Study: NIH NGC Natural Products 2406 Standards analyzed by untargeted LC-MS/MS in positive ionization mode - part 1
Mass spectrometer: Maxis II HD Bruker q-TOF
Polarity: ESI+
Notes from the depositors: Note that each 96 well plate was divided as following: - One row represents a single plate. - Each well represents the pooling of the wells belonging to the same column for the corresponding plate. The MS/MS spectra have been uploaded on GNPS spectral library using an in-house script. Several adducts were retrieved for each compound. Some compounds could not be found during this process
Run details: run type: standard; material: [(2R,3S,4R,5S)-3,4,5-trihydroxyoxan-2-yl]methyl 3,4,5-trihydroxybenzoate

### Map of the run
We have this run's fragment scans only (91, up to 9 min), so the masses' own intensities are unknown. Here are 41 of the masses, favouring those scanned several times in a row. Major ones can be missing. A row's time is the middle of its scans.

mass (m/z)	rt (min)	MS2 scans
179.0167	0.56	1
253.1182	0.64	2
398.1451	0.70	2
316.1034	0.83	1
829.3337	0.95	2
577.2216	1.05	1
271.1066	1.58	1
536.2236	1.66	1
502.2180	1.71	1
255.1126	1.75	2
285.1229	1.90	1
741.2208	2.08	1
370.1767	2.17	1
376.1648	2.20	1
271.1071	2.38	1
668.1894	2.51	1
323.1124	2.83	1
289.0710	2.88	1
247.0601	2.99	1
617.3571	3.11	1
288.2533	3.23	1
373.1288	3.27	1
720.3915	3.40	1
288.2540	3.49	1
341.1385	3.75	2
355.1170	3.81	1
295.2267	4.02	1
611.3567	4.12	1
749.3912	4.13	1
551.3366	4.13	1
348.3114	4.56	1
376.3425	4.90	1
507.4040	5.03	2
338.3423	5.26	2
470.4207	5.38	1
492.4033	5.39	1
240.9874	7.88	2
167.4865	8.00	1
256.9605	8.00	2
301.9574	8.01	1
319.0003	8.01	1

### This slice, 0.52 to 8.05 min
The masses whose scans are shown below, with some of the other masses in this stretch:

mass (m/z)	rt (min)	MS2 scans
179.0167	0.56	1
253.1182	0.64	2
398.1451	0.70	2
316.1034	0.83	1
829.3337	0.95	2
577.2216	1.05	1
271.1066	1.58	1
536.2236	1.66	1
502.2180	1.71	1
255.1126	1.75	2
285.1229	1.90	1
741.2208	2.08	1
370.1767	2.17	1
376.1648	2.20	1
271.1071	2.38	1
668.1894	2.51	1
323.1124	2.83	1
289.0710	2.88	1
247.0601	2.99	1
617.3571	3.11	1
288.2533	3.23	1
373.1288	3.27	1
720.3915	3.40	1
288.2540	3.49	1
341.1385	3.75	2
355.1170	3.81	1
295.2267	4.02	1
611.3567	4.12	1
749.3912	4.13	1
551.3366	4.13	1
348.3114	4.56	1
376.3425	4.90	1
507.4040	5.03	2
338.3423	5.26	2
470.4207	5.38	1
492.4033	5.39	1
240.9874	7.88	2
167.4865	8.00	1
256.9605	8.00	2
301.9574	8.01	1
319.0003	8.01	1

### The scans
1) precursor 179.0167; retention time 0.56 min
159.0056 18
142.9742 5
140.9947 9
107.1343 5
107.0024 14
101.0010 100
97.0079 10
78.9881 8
Best ion formula, uncertain: C4H12NaO2S2+. A better scan would help confirm this. Much of the strong signal is not assigned to this ion.

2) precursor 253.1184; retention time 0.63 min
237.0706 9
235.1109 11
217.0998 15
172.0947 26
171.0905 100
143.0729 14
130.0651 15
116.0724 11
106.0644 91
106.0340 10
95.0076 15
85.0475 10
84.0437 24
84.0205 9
Best ion formula, uncertain: C12H17N2O4+. (p = 0.56).
Assigned peaks:
217.0998 C12H13N2O2+ loss of 2 H2O
171.0905 C11H11N2+
130.0651 C9H8N+
116.0724 C5H10NO2+
106.0644 C7H8N+
84.0437 C4H6NO+

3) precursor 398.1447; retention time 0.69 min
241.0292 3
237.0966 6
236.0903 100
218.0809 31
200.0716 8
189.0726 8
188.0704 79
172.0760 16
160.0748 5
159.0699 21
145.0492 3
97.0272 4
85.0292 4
C18H24NO9+; most likely C18H23NO9 as [M+H]+. No structure assigned. (p = 0.95).
Assigned peaks:
237.0966 C9H17O7+
236.0903 C12H14NO4+
218.0809 C12H12NO3+
200.0716 C12H10NO2+
188.0704 C11H10NO2+
172.0760 C11H10NO+
97.0272 C5H5O2+

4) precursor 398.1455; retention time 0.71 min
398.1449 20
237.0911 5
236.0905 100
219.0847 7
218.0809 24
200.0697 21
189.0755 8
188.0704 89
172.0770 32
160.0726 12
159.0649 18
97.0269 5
C18H24NO9+; most likely C18H23NO9 as [M+H]+. No structure assigned. (p = 0.95).
Assigned peaks:
398.1449 precursor
236.0905 C12H14NO4+
218.0809 C12H12NO3+
200.0697 C12H10NO2+
188.0704 C11H10NO2+
172.0770 C11H10NO+
159.0649 C7H11O4+
97.0269 C5H5O2+

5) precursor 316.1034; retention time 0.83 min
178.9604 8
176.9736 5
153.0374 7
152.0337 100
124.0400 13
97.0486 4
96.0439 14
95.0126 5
Best ion formula, uncertain: C13H18NO8+. (p = 0.70).
Assigned peaks:
152.0337 C7H6NO3+
124.0400 C6H6NO2+
96.0439 C5H6NO+
95.0126 C5H3O2+

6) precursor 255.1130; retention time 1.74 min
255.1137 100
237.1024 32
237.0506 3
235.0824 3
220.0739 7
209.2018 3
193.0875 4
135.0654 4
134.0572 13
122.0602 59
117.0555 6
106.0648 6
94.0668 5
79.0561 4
Best ion formula, uncertain: C15H15N2O2+. (p = 0.54).
Assigned peaks:
255.1137 precursor
237.1024 C15H13N2O+ loss of H2O
220.0739 C15H10NO+ loss of H2O + NH3
122.0602 C7H8NO+
106.0648 C7H8N+
94.0668 C6H8N+
79.0561 C6H7+

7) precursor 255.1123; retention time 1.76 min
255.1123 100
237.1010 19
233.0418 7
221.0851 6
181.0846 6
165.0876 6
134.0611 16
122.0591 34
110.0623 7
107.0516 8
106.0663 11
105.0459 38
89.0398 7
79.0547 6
Best ion formula, uncertain: C15H15N2O2+. (p = 0.56).
Possible structures for C15H14N2O2 [M+H]+ (probability):
N-(benzamidomethyl)benzamide, O=C(NCNC(=O)c1ccccc1)c1ccccc1 9%
3-(2-hydroxyphenyl)imino-1-pyridin-4-ylbutan-1-one, CC(CC(=O)c1ccncc1)=Nc1ccccc1O 4%
4-amino-2-methyl-6-(6-methyl-1,3-benzoxazol-2-yl)phenol, Cc1ccc2nc(-c3cc(N)cc(C)c3O)oc2c1 4%
not listed 83%
Assigned peaks:
255.1123 precursor
237.1010 C15H13N2O+ loss of H2O
134.0611 C8H8NO+
122.0591 C7H8NO+
106.0663 C7H8N+
105.0459 C6H5N2+
89.0398 C7H5+
79.0547 C6H7+

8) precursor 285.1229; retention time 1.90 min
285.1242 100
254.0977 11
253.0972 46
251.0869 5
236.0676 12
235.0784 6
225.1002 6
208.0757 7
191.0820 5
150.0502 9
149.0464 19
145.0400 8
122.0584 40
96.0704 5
Best ion formula, uncertain: C16H17N2O3+. (p = 0.54).
Possible structures for C16H16N2O3 [M+H]+ (probability):
COCc1cccc(NC(=O)c2cc3occc3n2C)c1 19%
not listed 81%
Assigned peaks:
285.1242 precursor
253.0972 C15H13N2O2+ loss of CH4O
225.1002 C14H13N2O+ loss of C2H4O2
208.0757 C14H10NO+ loss of C2H7NO2
191.0820 C10H11N2O2+ loss of C6H6O
145.0400 C8H5N2O+
122.0584 C7H8NO+

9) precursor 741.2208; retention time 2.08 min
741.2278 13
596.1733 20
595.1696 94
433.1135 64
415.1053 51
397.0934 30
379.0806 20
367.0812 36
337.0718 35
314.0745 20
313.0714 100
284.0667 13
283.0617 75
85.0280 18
C33H41O19+; most likely C33H40O19 as [M+H]+. No structure assigned. (p = 0.88).
Possible structures for C33H40O19 [M+H]+ (probability):
CC1OC(OC2C(c3c(O)cc(OC4OC(CO)C(O)C(O)C4O)c4c(=O)cc(-c5ccc(O)cc5)oc34)OC(CO)C(O)C2O)C(O)C(O)C1O 6%
7-O-[alpha-rhamnosyl-(1->2)-glucosyl]isovitexin, CC1OC(OC2C(Oc3cc4oc(-c5ccc(O)cc5)cc(=O)c4c(O)c3C3OC(CO)C(O)C(O)C3O)OC(CO)C(O)C2O)C(O)C(O)C1O 4%
not listed 90%
Assigned peaks:
741.2278 precursor
595.1696 C27H31O15+
433.1135 C21H21O10+
379.0806 C21H15O7+
367.0812 C20H15O7+
337.0718 C19H13O6+
313.0714 C17H13O6+
283.0617 C16H11O5+
85.0280 C4H5O2+

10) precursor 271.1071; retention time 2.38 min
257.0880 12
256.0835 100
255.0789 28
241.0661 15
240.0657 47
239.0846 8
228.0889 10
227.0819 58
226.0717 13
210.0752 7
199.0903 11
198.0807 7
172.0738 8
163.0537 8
C15H15N2O3+; most likely C15H14N2O3 as [M+H]+. No structure assigned. (p = 0.77).
Possible structures for C15H14N2O3 [M+H]+ (probability):
2-(3,4-dimethoxyphenyl)-1,3-benzoxazol-5-amine, COc1ccc(-c2nc3cc(N)ccc3o2)cc1OC 9%
2,3,7-trimethoxyphenazine, COc1ccc2nc3cc(OC)c(OC)cc3nc2c1 4%
not listed 87%
Assigned peaks:
255.0789 C14H11N2O3+ loss of CH4
240.0657 C14H10NO3+ loss of CH5N
227.0819 C13H11N2O2+ loss of C2H4O
172.0738 C11H10NO+ loss of C4H5NO2
163.0537 C13H7+

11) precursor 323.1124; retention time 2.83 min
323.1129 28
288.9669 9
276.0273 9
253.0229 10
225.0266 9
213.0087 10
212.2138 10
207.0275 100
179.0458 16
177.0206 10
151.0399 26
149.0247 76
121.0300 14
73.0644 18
Best ion formula, uncertain: C16H19O7+. (p = 0.59).
Possible structures for C16H18O7 [M+H]+ (probability):
COC(C)(C)C(O)COc1c2c(cc3oc(=O)ccc13)OCO2 39%
not listed 61%
Assigned peaks:
323.1129 precursor
207.0275 C10H7O5+
151.0399 C8H7O3+
149.0247 C8H5O3+
121.0300 C7H5O2+
73.0644 C4H9O+

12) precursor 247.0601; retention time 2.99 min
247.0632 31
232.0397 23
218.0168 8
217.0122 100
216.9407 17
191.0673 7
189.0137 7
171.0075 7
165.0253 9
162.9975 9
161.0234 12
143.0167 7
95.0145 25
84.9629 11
Best ion formula, uncertain: C13H11O5+. Another ion of the same compound would help confirm this. (p = 0.68).
Assigned peaks:
161.0234 C9H5O3+ loss of C4H6O2
95.0145 C5H3O2+

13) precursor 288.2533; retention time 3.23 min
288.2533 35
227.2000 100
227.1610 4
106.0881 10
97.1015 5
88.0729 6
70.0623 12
Best ion formula, uncertain: C16H34NO3+. (p = 0.86). Likely class: Fatty Acyls. A better scan would help confirm this.
Assigned peaks:
288.2533 precursor
227.2000 C14H27O2+ loss of C2H7NO
106.0881 C4H12NO2+
97.1015 C7H13+

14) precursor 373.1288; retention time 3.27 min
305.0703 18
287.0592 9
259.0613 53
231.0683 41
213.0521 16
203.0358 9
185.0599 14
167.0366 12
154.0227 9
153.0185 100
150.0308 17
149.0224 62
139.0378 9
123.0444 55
C20H21O7+; most likely C20H20O7 as [M+H]+. No structure assigned. (p = 0.95). Likely class: Flavonoids.
Possible structures for C20H20O7 [M+H]+ (probability):
CC(C)=CCOc1cc(O)c2c(c1)OC(c1ccc(O)c(O)c1)C(O)C2=O 48%
not listed 52%
Assigned peaks:
259.0613 C14H11O5+
213.0521 C13H9O3+
203.0358 C11H7O4+
185.0599 C12H9O2+
153.0185 C7H5O4+
149.0224 C8H5O3+
139.0378 C7H7O3+
123.0444 C7H7O2+

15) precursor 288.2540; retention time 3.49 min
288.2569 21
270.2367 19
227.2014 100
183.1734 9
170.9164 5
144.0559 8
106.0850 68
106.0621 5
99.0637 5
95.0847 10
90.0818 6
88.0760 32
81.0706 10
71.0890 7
Likely Lauryl diethanolamide, CCCCCCCCCCCC(=O)N(CCO)CCO or a close isomer (C16H33NO3, [M+H]+). (p = 0.85). Likely class: Fatty Acyls.
Assigned peaks:
227.2014 C14H27O2+ loss of C2H7NO
183.1734 C12H23O+
106.0850 C4H12NO2+
95.0847 C7H11+
88.0760 C4H10NO+
81.0706 C6H9+

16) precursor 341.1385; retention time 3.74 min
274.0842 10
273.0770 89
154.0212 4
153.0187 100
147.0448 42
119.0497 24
C20H21O5+; most likely C20H20O5 as [M+H]+. No structure assigned. (p = 0.90).
Possible structures for C20H20O5 [M+H]+ (probability):
CC(C)=CCOc1cc(O)c2c(c1)OC(c1ccc(O)cc1)CC2=O 19%
Archangelenone, CC(C)=CCOc1ccc(C2CC(=O)c3c(O)cc(O)cc3O2)cc1 5%
not listed 76%
Assigned peaks:
273.0770 C15H13O5+ loss of C5H8
153.0187 C7H5O4+
147.0448 C9H7O2+
119.0497 C8H7O+

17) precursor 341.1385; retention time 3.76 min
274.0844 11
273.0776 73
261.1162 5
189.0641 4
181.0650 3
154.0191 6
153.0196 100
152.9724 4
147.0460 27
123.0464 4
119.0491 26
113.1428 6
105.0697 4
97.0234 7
C20H21O5+; most likely C20H20O5 as [M+H]+. No structure assigned. (p = 0.90).
Possible structures for C20H20O5 [M+H]+ (probability):
CC(C)=CCOc1cc(O)c2c(c1)OC(c1ccc(O)cc1)CC2=O 19%
Archangelenone, CC(C)=CCOc1ccc(C2CC(=O)c3c(O)cc(O)cc3O2)cc1 5%
not listed 76%
Assigned peaks:
273.0776 C15H13O5+ loss of C5H8
153.0196 C7H5O4+
119.0491 C8H7O+

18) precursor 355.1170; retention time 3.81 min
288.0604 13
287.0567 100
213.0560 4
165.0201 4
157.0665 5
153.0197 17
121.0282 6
C20H19O6+; most likely C20H18O6 as [M+H]+. No structure assigned. (p = 0.90). Likely class: Flavonoids.
Possible structures for C20H18O6 [M+H]+ (probability):
CC(C)=CCOc1c(-c2ccc(O)cc2)oc2cc(O)cc(O)c2c1=O 6%
Isolicoflavonol, CC(C)=CCc1cc(-c2oc3cc(O)cc(O)c3c(=O)c2O)ccc1O 5%
CC(C)=CCOc1cc(O)c2c(=O)c(O)c(-c3ccc(O)cc3)oc2c1 (in silico) 4%
not listed 85%
Assigned peaks:
287.0567 C15H11O6+ loss of C5H8
213.0560 C13H9O3+
165.0201 C8H5O4+
157.0665 C11H9O+
153.0197 C7H5O4+
121.0282 C7H5O2+

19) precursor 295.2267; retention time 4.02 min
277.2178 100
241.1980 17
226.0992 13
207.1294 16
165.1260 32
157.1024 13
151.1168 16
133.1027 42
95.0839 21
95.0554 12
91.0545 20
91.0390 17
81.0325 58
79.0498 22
Ion formula C18H31O3+; adduct and structure open. (p = 0.98).
Assigned peaks:
277.2178 C18H29O2+ loss of H2O
241.1980 C18H25+ loss of 3 H2O
165.1260 C11H17O+
157.1024 C12H13+
133.1027 C10H13+
95.0839 C7H11+
91.0545 C7H7+
91.0390 C3H7O3+
81.0325 C5H5O+

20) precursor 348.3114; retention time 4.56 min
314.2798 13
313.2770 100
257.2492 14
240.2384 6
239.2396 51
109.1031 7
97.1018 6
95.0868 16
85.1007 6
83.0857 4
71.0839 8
Likely the lipid MG 16:0 (C19H38O4, [M+NH4]+). (p = 0.88).
Assigned peaks:
313.2770 C19H37O3+ loss of H2O + NH3
257.2492 C16H33O2+ loss of C3H9NO2
239.2396 C16H31O+
97.1018 C7H13+
95.0868 C7H11+
85.1007 C6H13+
83.0857 C6H11+
71.0839 C5H11+

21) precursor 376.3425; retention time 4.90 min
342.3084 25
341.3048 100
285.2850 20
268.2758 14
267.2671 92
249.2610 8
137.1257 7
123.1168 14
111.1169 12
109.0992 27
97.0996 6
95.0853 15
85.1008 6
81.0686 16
Likely the lipid MG 18:0 (C21H42O4, [M+NH4]+). (p = 0.73).
Assigned peaks:
341.3048 C21H41O3+ loss of H2O + NH3
267.2671 C18H35O+
123.1168 C9H15+
111.1169 C8H15+
97.0996 C7H13+
95.0853 C7H11+
85.1008 C6H13+
81.0686 C6H9+

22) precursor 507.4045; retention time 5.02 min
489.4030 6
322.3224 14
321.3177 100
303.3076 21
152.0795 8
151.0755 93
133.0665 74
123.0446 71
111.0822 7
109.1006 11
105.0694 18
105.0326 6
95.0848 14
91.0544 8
C31H55O5+; most likely C31H54O5 as [M+H]+. No structure assigned. (p = 0.94). Likely class: Fatty Acyls.
Possible structures for C31H54O5 [M+H]+ (probability):
3-(3,4-dihydroxyphenyl)propyl (3S)-3-hydroxydocosanoate, CCCCCCCCCCCCCCCCCCCC(O)CC(=O)OCCCc1ccc(O)c(O)c1 49%
not listed 51%
Assigned peaks:
321.3177 C22H41O+
303.3076 C22H39+
151.0755 C9H11O2+
133.0665 C9H9O+
123.0446 C7H7O2+
111.0822 C7H11O+
109.1006 C8H13+
105.0694 C8H9+
105.0326 C7H5O+
95.0848 C7H11+
91.0544 C7H7+

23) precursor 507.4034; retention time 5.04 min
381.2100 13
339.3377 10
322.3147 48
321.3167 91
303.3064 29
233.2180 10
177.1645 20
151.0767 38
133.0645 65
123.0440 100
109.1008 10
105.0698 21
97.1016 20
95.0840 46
C31H55O5+; most likely C31H54O5 as [M+H]+. No structure assigned. (p = 0.93). Likely class: Fatty Acyls.
Possible structures for C31H54O5 [M+H]+ (probability):
3-(3,4-dihydroxyphenyl)propyl (3S)-3-hydroxydocosanoate, CCCCCCCCCCCCCCCCCCCC(O)CC(=O)OCCCc1ccc(O)c(O)c1 49%
not listed 51%
Assigned peaks:
321.3167 C22H41O+
303.3064 C22H39+
177.1645 C13H21+
151.0767 C9H11O2+
133.0645 C9H9O+
123.0440 C7H7O2+
109.1008 C8H13+
105.0698 C8H9+
97.1016 C7H13+
95.0840 C7H11+

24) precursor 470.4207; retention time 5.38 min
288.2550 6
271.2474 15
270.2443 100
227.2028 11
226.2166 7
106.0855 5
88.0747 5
[M+H]+ of C28H55NO4; a weak lead is 2-[dodecanoyl(2-hydroxyethyl)amino]ethyl dodecanoate, CCCCCCCCCCCC(=O)OCCN(CCO)C(=O)CCCCCCCCCCC or something close to it. (p = 0.70). Likely class: Fatty Acyls.
Assigned peaks:
288.2550 C16H34NO3+
270.2443 C16H32NO2+
227.2028 C14H27O2+
226.2166 C14H28NO+
106.0855 C4H12NO2+
88.0747 C4H10NO+

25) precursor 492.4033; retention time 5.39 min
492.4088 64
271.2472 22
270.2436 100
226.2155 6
Elutes with scan 24, and together they fit one molecule, C28H55NO4, as [M+H]+ there and [M+Na]+ here. [M+Na]+ of C28H55NO4; a weak lead is 2-[dodecanoyl(2-hydroxyethyl)amino]ethyl dodecanoate, CCCCCCCCCCCC(=O)OCCN(CCO)C(=O)CCCCCCCCCCC or something close to it. (p = 0.54).
Assigned peaks:
270.2436 C16H32NO2+
226.2155 C14H28NO+

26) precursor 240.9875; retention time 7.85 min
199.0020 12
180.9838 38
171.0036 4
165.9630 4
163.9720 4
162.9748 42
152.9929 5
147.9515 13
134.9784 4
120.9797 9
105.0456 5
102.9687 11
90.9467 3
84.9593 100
Reads as inorganic or metal-containing ion. (p = 0.80)

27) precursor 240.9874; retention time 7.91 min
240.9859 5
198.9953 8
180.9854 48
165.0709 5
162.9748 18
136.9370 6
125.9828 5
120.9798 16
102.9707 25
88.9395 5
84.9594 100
Reads as inorganic or metal-containing ion. (p = 0.80)

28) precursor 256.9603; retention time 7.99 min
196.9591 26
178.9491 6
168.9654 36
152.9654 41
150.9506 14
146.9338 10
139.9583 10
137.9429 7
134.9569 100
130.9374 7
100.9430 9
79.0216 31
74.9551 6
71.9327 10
Reads as inorganic or metal-containing ion. (p = 0.80)

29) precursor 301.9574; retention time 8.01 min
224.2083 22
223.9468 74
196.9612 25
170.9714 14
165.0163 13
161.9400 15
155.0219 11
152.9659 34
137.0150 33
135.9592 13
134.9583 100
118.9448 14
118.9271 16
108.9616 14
Reads as inorganic or metal-containing ion. A better scan would help confirm this. (p = 0.73)

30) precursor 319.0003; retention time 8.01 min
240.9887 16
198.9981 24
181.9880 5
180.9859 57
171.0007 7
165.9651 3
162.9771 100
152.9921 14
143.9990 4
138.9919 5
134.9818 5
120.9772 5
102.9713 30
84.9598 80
Reads as inorganic or metal-containing ion. (p = 0.80)

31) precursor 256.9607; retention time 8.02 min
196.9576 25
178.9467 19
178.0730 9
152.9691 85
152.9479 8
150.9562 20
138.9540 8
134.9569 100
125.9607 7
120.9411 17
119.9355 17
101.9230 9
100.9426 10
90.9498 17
Reads as inorganic or metal-containing ion. A better scan would help confirm this. (p = 0.74)

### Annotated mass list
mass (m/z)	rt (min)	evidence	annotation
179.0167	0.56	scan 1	tentatively C4H12NaO2S2+ (the spectrum may be mixed)
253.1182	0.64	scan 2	tentatively C12H17N2O4+
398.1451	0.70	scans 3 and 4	probably C18H23NO9 [M+H]+
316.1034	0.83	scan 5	tentatively C13H18NO8+
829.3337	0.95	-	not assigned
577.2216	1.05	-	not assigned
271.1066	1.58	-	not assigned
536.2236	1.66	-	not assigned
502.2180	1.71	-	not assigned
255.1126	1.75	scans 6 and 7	tentatively C15H15N2O2+
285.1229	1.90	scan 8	tentatively C16H17N2O3+
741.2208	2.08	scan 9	probably C33H40O19 [M+H]+
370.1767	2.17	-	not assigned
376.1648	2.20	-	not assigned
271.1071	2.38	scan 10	probably C15H14N2O3 [M+H]+
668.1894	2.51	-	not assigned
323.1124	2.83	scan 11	tentatively C16H19O7+
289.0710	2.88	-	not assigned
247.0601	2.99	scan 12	tentatively C13H11O5+
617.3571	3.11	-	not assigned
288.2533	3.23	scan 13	tentatively C16H34NO3+
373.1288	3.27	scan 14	probably C20H20O7 [M+H]+
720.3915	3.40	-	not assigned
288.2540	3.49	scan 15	likely Lauryl diethanolamide or an isomer, C16H33NO3 [M+H]+, usually a lab contaminant
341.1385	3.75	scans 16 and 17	probably C20H20O5 [M+H]+
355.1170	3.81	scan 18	probably C20H18O6 [M+H]+
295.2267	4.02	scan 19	C18H31O3+
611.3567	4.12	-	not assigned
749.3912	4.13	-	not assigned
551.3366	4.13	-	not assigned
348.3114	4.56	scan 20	likely MG 16:0, C19H38O4 [M+NH4]+
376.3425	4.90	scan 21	likely MG 18:0, C21H42O4 [M+NH4]+
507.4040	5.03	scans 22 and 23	probably C31H54O5 [M+H]+
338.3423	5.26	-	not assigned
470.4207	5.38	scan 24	tentatively 2-[dodecanoyl(2-hydroxyethyl)amino]ethyl dodecanoate or an isomer, C28H55NO4 [M+H]+, usually a lab contaminant
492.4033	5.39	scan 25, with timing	probably [M+Na]+ of the molecule that gives 470.4207 (C28H55NO4), usually a lab contaminant
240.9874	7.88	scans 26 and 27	probably an inorganic or metal-containing ion
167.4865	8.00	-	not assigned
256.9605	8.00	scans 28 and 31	probably an inorganic or metal-containing ion
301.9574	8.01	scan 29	probably an inorganic or metal-containing ion
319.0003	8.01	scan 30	probably an inorganic or metal-containing ion

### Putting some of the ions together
- At 5.38 min, 2 masses probably come from one molecule, tentatively 2-[dodecanoyl(2-hydroxyethyl)amino]ethyl dodecanoate or an isomer (C28H55NO4), usually a lab contaminant: 470.4207 [M+H]+ and 492.4033 [M+Na]+.